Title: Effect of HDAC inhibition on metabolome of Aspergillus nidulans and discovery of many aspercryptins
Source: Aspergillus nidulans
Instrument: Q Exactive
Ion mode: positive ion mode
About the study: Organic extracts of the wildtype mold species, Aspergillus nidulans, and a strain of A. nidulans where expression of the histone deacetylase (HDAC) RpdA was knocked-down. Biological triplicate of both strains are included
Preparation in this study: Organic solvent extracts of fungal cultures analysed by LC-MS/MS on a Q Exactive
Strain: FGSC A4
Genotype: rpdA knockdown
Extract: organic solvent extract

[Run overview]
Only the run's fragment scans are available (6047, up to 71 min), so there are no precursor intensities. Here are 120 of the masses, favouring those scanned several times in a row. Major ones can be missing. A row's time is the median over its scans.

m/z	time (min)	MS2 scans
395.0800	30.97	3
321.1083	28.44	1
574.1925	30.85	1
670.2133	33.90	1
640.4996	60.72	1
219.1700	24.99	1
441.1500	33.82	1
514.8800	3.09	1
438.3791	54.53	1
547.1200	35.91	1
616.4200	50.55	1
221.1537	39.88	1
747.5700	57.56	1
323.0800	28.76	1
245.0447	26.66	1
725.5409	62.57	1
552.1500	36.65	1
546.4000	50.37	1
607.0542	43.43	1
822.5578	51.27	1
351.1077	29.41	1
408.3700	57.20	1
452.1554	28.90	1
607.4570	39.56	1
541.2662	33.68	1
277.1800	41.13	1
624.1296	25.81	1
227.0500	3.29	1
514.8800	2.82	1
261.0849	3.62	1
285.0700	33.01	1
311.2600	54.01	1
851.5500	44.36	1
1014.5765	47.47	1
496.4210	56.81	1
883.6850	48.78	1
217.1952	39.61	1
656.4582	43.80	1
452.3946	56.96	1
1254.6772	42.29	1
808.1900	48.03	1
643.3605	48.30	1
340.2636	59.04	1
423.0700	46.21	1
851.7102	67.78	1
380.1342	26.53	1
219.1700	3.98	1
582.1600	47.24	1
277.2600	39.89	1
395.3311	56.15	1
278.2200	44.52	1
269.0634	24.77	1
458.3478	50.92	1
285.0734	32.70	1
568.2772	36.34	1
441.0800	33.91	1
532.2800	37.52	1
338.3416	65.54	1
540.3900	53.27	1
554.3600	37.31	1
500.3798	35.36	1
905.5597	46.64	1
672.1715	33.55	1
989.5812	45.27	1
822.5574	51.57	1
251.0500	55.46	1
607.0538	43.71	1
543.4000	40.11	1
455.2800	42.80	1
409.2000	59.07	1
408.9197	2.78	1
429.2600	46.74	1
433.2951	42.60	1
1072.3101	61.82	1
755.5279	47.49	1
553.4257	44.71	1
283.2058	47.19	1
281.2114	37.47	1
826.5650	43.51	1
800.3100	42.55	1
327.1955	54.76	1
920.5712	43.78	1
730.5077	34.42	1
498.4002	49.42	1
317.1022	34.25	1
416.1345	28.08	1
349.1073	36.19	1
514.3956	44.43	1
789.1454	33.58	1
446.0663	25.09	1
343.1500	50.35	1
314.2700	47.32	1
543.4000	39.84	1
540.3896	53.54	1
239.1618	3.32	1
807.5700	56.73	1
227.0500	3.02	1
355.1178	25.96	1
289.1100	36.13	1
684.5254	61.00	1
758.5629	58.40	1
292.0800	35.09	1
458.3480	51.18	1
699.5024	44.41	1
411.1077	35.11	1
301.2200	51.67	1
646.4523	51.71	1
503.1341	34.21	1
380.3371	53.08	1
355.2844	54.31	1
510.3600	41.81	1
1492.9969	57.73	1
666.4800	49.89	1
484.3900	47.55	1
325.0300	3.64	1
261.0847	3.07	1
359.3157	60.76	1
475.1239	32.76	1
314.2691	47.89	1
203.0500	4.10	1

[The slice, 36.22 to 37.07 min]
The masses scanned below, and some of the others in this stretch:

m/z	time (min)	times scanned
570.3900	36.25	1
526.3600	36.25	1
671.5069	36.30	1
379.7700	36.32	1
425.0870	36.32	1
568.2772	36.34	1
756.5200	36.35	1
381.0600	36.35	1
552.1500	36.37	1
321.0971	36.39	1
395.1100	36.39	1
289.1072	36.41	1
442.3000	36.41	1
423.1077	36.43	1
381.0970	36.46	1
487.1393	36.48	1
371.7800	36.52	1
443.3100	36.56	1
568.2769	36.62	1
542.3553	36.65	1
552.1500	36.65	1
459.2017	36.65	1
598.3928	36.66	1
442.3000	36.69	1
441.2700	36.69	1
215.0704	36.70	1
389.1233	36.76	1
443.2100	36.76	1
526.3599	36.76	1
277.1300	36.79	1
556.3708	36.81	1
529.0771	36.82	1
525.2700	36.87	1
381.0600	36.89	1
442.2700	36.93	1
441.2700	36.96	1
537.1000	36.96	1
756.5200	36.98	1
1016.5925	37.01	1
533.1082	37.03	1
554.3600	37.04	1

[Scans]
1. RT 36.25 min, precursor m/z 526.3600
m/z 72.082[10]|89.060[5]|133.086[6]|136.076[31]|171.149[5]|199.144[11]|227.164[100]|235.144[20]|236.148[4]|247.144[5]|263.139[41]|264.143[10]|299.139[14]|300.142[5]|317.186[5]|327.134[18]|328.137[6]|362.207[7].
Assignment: Fragments with one fitting formula: 136.076 C8H10NO+, 133.086 C6H13O3+, 89.060 C4H9O2+, 72.082 C4H10N+. Possible markers: 136.076 (tyrosine immonium).

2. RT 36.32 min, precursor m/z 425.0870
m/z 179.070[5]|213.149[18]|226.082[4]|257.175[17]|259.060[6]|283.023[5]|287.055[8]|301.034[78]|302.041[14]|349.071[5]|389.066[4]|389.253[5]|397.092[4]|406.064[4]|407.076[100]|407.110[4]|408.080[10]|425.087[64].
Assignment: C22H17O9+; most likely C22H16O9 as [M+H]+. No structure assigned. Estimated probability 0.82.
Fragment ions: 179.070: C10H11O3+; 259.060: C14H11O5+; 287.055: C15H11O6+; 301.034: C15H9O7+; 349.071: C20H13O6+; 389.066: C22H13O7+; 407.076: C22H15O8+; 425.087: C22H17O9+ precursor

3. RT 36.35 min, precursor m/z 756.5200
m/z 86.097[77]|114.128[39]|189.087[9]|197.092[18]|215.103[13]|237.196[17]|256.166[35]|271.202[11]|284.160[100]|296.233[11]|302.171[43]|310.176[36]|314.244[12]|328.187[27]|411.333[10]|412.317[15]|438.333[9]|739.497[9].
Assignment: Fragments with one fitting formula: 114.128 C7H16N+, 86.097 C5H12N+. Possible markers: 86.097 (leucine or isoleucine immonium).

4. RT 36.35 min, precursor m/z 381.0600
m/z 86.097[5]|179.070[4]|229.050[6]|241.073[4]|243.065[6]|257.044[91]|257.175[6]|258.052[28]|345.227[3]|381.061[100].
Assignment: Fragments with one fitting formula: 86.097 C5H12N+. Tentative formulas, best first: C15H14ClN4O6+, score 0.19.

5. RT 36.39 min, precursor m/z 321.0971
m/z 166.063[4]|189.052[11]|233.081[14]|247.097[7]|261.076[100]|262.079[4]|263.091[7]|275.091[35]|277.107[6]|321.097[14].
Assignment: C16H17O7+; most likely C16H16O7 as [M+H]+. No structure assigned. Estimated probability 0.79.
Fragment ions: 233.081: C13H13O4+; 247.097: C14H15O4+; 261.076: C14H13O5+; 263.091: C14H15O5+; 275.091: C15H15O5+; 277.107: C15H17O5+; 321.097: C16H17O7+ precursor
Ranked candidates for C16H16O7 [M+H]+: 11-Deoxyblennolide D, COC(=O)C1(C2OC(=O)CC2C)CC(=O)c2c(O)cccc2O1, p=0.12; Gonytolide C, COC(=O)C1(C2CCC(=O)O2)CC(=O)c2c(O)cc(C)cc2O1, p=0.09; COC(=O)C1(C2CCC(=O)O2)CC(=O)c2c(OC)cccc2O1, p=0.04; Ochuscin B, COC1=CC(=O)C2(O)Oc3c(C(C)=O)c(O)c(C)c(O)c3C12C, p=0.03; other, p=0.72

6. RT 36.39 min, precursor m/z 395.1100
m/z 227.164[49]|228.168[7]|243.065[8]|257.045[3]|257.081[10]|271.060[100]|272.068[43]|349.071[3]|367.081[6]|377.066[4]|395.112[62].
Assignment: Ion formula probably C20H20NaO7+.

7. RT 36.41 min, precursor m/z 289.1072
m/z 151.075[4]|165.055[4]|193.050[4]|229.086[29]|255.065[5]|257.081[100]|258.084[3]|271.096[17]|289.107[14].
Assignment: C16H17O5+; most likely C16H16O5 as [M+H]+. No structure assigned. Estimated probability 0.89.
Fragment ions: 151.075: C9H11O2+; 193.050: C10H9O4+; 229.086: C14H13O3+; 255.065: C15H11O4+; 257.081: C15H13O4+; 271.096: C16H15O4+; 289.107: C16H17O5+ precursor

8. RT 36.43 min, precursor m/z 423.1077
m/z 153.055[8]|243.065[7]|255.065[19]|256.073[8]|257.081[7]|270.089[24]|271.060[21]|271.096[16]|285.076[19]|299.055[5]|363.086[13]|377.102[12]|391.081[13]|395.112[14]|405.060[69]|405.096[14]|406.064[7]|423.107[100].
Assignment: Ion formula C23H19O8+; adduct and structure open. Estimated probability 0.95.
Fragment ions: 153.055: C8H9O3+; 243.065: C14H11O4+; 255.065: C15H11O4+; 256.073: C15H12O4+•; 257.081: C15H13O4+; 270.089: C16H14O4+•; 271.060: C15H11O5+; 271.096: C16H15O4+; 285.076: C16H13O5+; 299.055: C16H11O6+; 363.086: C21H15O6+; 377.102: C22H17O6+; 395.112: C22H19O7+; 423.107: C23H19O8+ precursor

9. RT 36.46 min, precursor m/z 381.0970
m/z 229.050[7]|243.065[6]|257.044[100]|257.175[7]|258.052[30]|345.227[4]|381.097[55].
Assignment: C21H17O7+; most likely C21H16O7 as [M+H]+. No structure assigned. Estimated probability 0.99.
Fragment ions: 229.050: C13H9O4+; 243.065: C14H11O4+; 257.044: C14H9O5+; 258.052: C14H10O5+•; 381.097: C21H17O7+ precursor

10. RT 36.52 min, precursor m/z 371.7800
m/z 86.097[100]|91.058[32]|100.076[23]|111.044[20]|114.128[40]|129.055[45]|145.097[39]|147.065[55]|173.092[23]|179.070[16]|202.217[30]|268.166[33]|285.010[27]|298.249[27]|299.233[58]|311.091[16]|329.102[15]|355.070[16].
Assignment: Fragments with one fitting formula: 145.097 C6H13N2O2+, 129.055 C6H9O3+, 114.128 C7H16N+, 111.044 C6H7O2+, 100.076 C5H10NO+, 86.097 C5H12N+. Possible markers: 86.097 (leucine or isoleucine immonium).

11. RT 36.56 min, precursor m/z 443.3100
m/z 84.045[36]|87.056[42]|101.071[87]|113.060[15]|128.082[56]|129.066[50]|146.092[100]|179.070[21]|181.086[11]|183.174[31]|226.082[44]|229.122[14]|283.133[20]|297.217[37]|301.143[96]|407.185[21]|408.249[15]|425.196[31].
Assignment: Fragments with one fitting formula: 146.092 C5H12N3O2+, 129.066 C5H9N2O2+, 128.082 C5H10N3O+, 113.060 C6H9O2+, 101.071 C4H9N2O+, 87.056 C3H7N2O+, 84.045 C4H6NO+. Possible markers: 84.045 (glutamate or glutamine fragment).

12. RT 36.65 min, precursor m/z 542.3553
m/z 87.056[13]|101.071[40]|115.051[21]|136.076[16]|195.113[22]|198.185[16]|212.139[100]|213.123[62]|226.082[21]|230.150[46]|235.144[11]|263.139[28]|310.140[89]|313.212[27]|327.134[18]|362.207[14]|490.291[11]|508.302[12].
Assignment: [M+H]+ of C26H47N5O7; a weak lead is CCCCCCCCCC(O)CC(=O)NC(CC(N)=O)C(=O)NC(CCC(N)=O)C(=O)NC(C=O)C(C)C or something close to it. Estimated probability 0.52.
Fragment ions: 87.056: C3H7N2O+; 101.071: C4H9N2O+; 115.051: C4H7N2O2+; 136.076: C8H10NO+; 195.113: C10H15N2O2+; 198.185: C12H24NO+; 212.139: C10H18N3O2+; 213.123: C10H17N2O3+; 226.082: C9H12N3O4+; 230.150: C10H20N3O3+; 235.144: C13H19N2O2+; 263.139: C14H19N2O3+; 310.140: C14H20N3O5+; 313.212: C14H27N5O3+•
Ranked candidates for C26H47N5O7 [M+H]+: CCCCCCCCCC(O)CC(=O)NC(CC(N)=O)C(=O)NC(CCC(N)=O)C(=O)NC(C=O)C(C)C, p=0.32; other, p=0.68

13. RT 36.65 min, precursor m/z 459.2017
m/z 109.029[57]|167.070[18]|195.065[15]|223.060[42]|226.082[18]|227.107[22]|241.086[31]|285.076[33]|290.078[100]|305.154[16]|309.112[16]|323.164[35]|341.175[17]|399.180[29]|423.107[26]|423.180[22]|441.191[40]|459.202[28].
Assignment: Ion formula C25H31O8+; adduct and structure open. Estimated probability 1.00.
Fragment ions: 109.029: C6H5O2+; 167.070: C9H11O3+; 195.065: C10H11O4+; 223.060: C11H11O5+; 227.107: C15H15O2+; 241.086: C15H13O3+; 285.076: C16H13O5+; 290.078: C15H14O6+•; 305.154: C21H21O2+; 309.112: C19H17O4+; 323.164: C21H23O3+; 341.175: C21H25O4+; 399.180: C23H27O6+; 441.191: C25H29O7+; 459.202: C25H31O8+ precursor

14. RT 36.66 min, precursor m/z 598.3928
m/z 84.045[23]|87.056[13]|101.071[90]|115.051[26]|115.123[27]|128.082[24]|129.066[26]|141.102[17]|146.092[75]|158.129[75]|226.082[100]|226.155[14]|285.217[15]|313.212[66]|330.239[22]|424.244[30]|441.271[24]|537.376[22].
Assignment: C28H52N7O7+; most likely C28H51N7O7 as [M+H]+. No structure assigned. Estimated probability 0.81.
Fragment ions: 84.045: C4H6NO+; 87.056: C3H7N2O+; 101.071: C4H9N2O+; 115.051: C4H7N2O2+; 115.123: C6H15N2+; 128.082: C5H10N3O+; 129.066: C5H9N2O2+; 141.102: C7H13N2O+; 146.092: C5H12N3O2+; 158.129: C7H16N3O+; 226.082: C9H12N3O4+; 226.155: C11H20N3O2+; 537.376: C27H49N6O5+

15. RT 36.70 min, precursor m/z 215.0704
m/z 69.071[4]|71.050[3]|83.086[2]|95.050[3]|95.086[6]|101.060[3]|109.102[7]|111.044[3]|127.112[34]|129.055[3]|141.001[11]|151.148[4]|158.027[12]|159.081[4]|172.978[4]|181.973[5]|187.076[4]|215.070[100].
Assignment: Ion formula probably C13H11O3+. The call may need more than this one scan.

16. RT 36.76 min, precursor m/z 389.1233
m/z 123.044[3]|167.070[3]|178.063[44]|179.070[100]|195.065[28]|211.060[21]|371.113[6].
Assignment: Ion formula C20H21O8+; adduct and structure open. Estimated probability 0.97.
Fragment ions: 178.063: C10H10O3+•; 179.070: C10H11O3+; 195.065: C10H11O4+; 211.060: C10H11O5+; 371.113: C20H19O7+
Ranked candidates for C20H20O8 [M+H]+: Epoxyquinol B, CC1OC2C3=C(C(=O)C4OC4C3O)C1C1C(C)OC=C3C(O)C4OC4C(=O)C321, p=0.32; other, p=0.68

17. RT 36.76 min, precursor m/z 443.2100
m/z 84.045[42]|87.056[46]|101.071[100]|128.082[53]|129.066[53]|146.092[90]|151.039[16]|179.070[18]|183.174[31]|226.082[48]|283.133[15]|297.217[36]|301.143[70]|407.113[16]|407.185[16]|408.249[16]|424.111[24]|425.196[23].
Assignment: Fragments with one fitting formula: 151.039 C8H7O3+, 146.092 C5H12N3O2+, 129.066 C5H9N2O2+, 128.082 C5H10N3O+, 101.071 C4H9N2O+, 87.056 C3H7N2O+, 84.045 C4H6NO+. Possible markers: 84.045 (glutamate or glutamine fragment).

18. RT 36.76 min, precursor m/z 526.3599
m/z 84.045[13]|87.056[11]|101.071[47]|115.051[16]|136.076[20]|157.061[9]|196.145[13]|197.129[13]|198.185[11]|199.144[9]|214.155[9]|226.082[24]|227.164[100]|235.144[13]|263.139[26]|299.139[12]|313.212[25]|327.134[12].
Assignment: Ion formula probably C26H48N5O6+. The call may need more than this one scan. Estimated probability 0.58.
Fragment ions: 84.045: C4H6NO+; 87.056: C3H7N2O+; 101.071: C4H9N2O+; 115.051: C4H7N2O2+; 136.076: C8H10NO+; 157.061: C6H9N2O3+; 196.145: C10H18N3O+; 197.129: C10H17N2O2+; 198.185: C12H24NO+; 199.144: C10H19N2O2+; 214.155: C10H20N3O2+; 226.082: C9H12N3O4+; 227.164: C13H23O3+; 235.144: C13H19N2O2+

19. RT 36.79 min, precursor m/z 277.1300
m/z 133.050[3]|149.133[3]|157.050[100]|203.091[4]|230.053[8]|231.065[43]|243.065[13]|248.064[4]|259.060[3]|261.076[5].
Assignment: [M+H]+ of C12H20O7; a weak lead is Triethyl citrate, CCOC(=O)CC(O)(CC(=O)OCC)C(=O)OCC or something close to it. Estimated probability 0.64.
Fragment ions: 157.050: C7H9O4+
Ranked candidates for C12H20O7 [M+H]+: Triethyl citrate, CCOC(=O)CC(O)(CC(=O)OCC)C(=O)OCC, p=0.41; other, p=0.59

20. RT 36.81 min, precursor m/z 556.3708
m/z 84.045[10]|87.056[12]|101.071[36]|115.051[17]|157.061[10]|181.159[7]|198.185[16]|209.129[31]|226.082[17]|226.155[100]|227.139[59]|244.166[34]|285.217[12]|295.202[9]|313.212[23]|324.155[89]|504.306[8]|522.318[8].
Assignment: C27H50N5O7+; most likely C27H49N5O7 as [M+H]+. No structure assigned. Estimated probability 0.93. Likely class: Carboxylic acids and derivatives.
Fragment ions: 84.045: C4H6NO+; 87.056: C3H7N2O+; 101.071: C4H9N2O+; 115.051: C4H7N2O2+; 157.061: C6H9N2O3+; 181.159: C12H21O+; 198.185: C12H24NO+; 209.129: C11H17N2O2+; 226.082: C9H12N3O4+; 226.155: C11H20N3O2+; 227.139: C11H19N2O3+; 244.166: C11H22N3O3+; 295.202: C16H27N2O3+; 324.155: C15H22N3O5+
Ranked candidates for C27H49N5O7 [M+H]+: CCCCCCCCCC(O)CC(=O)NC(CC(N)=O)C(=O)NC(CCC(N)=O)C(=O)NC(C=O)CC(C)C, p=0.46; CC(C)CC(C=O)NC(=O)C(CCC(N)=O)NC(=O)C(CC(N)=O)NC(=O)CCCCCCCCCCCO, p=0.07; CCCCCCCCCCC(O)C(=O)NC(CC(N)=O)C(=O)NC(CCC(N)=O)C(=O)NC(C=O)CC(C)C, p=0.05; other, p=0.42

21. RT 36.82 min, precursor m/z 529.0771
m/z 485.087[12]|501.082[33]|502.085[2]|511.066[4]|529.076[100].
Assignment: Ion formula probably C28H17O11+. Estimated probability 0.68.
Fragment ions: 485.087: C27H17O9+; 501.082: C27H17O10+; 511.066: C28H15O10+; 529.076: C28H17O11+ precursor

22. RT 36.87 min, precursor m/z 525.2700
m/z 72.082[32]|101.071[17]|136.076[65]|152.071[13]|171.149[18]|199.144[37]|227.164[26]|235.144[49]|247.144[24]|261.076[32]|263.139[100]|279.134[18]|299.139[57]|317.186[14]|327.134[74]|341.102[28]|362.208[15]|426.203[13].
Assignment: The ion at 263.139 would be the monomer if this is a proton-bound dimer. Fragments with one fitting formula: 136.076 C8H10NO+, 101.071 C4H9N2O+, 72.082 C4H10N+. Possible markers: 136.076 (tyrosine immonium).

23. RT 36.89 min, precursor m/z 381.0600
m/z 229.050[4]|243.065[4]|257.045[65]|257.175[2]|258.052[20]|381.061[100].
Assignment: Tentative formulas, best first: C20H13O8+, score 0.63; C12H17N2O10S+, score 0.23; C14H14N4O7P+, score 0.08. The first would be C20H12O8 as [M+H]+. Assuming C20H13O8+: fragments: 257.045 C14H9O5+, 229.050 C13H9O4+.

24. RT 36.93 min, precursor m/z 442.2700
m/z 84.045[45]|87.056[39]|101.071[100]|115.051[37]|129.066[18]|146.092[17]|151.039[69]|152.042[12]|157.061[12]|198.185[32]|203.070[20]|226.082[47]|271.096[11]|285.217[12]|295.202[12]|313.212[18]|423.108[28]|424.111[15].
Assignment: Tentative formulas, best first: C25H36N3O4+, score 0.64. The first would be C25H35N3O4 as [M+H]+. Assuming C25H36N3O4+: assigned product ions: 313.212 C16H29N2O4+, 295.202 C16H27N2O3+, 285.217 C15H29N2O3+, 226.082 C9H12N3O4+, 203.070 C12H11O3+, 198.185 C12H24NO+, 157.061 C6H9N2O3+, 151.039 C8H7O3+, 146.092 C5H12N3O2+, 129.066 C5H9N2O2+, 115.051 C4H7N2O2+, 101.071 C4H9N2O+, 87.056 C3H7N2O+, 84.045 C4H6NO+.

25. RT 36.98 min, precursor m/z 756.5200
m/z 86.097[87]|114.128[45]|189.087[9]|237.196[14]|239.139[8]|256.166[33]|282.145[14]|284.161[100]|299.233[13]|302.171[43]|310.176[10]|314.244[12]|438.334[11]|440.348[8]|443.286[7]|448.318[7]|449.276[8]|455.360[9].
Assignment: Fragments with one fitting formula: 114.128 C7H16N+, 86.097 C5H12N+. Possible markers: 86.097 (leucine or isoleucine immonium).

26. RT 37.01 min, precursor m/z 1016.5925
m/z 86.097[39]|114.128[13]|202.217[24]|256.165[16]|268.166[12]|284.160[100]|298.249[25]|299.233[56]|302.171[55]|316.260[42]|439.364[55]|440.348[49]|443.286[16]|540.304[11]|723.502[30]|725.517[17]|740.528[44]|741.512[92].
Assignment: Fragments with one fitting formula: 114.128 C7H16N+, 86.097 C5H12N+. Possible markers: 86.097 (leucine or isoleucine immonium).

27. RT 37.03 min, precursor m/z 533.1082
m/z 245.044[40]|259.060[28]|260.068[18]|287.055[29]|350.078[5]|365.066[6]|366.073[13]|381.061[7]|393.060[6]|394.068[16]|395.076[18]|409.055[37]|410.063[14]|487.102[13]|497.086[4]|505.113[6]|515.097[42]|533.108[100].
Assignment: C28H21O11+; most likely C28H20O11 as [M+H]+. No structure assigned. Estimated probability 0.98.
Fragment ions: 245.044: C13H9O5+; 259.060: C14H11O5+; 260.068: C14H12O5+•; 287.055: C15H11O6+; 365.066: C20H13O7+; 366.073: C20H14O7+•; 381.061: C20H13O8+; 395.076: C21H15O8+; 409.055: C21H13O9+; 487.102: C27H19O9+; 505.113: C27H21O10+; 515.097: C28H19O10+; 533.108: C28H21O11+ precursor
Ranked candidates for C28H20O11 [M+H]+: CC1CC(=O)c2c(cc3c(-c4c(O)cc(O)c5c(O)c6c(=O)cc(CO)oc6cc45)c(O)cc(O)c3c2O)O1, p=0.17; other, p=0.83

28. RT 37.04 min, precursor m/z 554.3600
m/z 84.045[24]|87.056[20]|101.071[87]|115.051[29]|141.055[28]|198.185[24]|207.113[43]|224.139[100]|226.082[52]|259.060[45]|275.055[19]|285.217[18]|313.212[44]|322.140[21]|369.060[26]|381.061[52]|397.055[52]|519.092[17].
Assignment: Fragments with one fitting formula: 115.051 C4H7N2O2+, 101.071 C4H9N2O+, 87.056 C3H7N2O+, 84.045 C4H6NO+. Possible markers: 84.045 (glutamate or glutamine fragment).

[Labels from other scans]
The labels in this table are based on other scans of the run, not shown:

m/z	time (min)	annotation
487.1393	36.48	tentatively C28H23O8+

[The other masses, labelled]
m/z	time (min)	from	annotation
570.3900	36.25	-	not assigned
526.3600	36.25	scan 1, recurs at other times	not assigned (perhaps background, or a peak's tail)
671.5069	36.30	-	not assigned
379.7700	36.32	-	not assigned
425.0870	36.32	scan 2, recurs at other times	probably C22H16O9 [M+H]+ (perhaps background, or a peak's tail)
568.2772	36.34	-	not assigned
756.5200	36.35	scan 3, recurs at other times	not assigned (perhaps background, or a peak's tail)
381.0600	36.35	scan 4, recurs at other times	not assigned (perhaps background, or a peak's tail)
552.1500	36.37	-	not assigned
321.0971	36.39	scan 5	probably C16H16O7 [M+H]+
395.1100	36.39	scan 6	tentatively C20H20NaO7+
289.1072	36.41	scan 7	probably C16H16O5 [M+H]+
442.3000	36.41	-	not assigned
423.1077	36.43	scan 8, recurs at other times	C23H19O8+ (perhaps background, or a peak's tail)
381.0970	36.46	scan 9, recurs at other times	probably C21H16O7 [M+H]+ (perhaps background, or a peak's tail)
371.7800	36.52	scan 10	not assigned
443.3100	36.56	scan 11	not assigned
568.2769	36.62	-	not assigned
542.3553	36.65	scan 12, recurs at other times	tentatively CCCCCCCCCC(O)CC(=O)NC(CC(N)=O)C(=O)NC(CCC(N)=O)C(=O)NC(C=O)C(C)C or an isomer, C26H47N5O7 [M+H]+ (perhaps background, or a peak's tail)
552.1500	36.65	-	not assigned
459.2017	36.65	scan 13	C25H31O8+
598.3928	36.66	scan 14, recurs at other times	probably C28H51N7O7 [M+H]+ (perhaps background, or a peak's tail)
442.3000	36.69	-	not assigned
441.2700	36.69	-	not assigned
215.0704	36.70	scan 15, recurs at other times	tentatively C13H11O3+ (perhaps background, or a peak's tail)
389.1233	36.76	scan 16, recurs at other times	C20H21O8+ (perhaps background, or a peak's tail)
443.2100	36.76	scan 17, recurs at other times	not assigned (perhaps background, or a peak's tail)
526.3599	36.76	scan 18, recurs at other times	tentatively C26H48N5O6+ (perhaps background, or a peak's tail)
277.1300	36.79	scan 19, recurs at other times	tentatively Triethyl citrate or an isomer, C12H20O7 [M+H]+, usually a lab contaminant (perhaps background, or a peak's tail)
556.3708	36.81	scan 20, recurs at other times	probably C27H49N5O7 [M+H]+ (perhaps background, or a peak's tail)
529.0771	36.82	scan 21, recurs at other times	tentatively C28H17O11+ (perhaps background, or a peak's tail)
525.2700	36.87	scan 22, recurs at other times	not assigned (perhaps background, or a peak's tail)
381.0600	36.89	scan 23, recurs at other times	not assigned (perhaps background, or a peak's tail)
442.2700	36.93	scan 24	not assigned
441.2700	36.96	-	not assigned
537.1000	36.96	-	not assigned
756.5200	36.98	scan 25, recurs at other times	not assigned (perhaps background, or a peak's tail)
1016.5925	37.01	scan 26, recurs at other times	not assigned (perhaps background, or a peak's tail)
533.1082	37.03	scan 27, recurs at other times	probably C28H20O11 [M+H]+ (perhaps background, or a peak's tail)
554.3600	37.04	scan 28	not assigned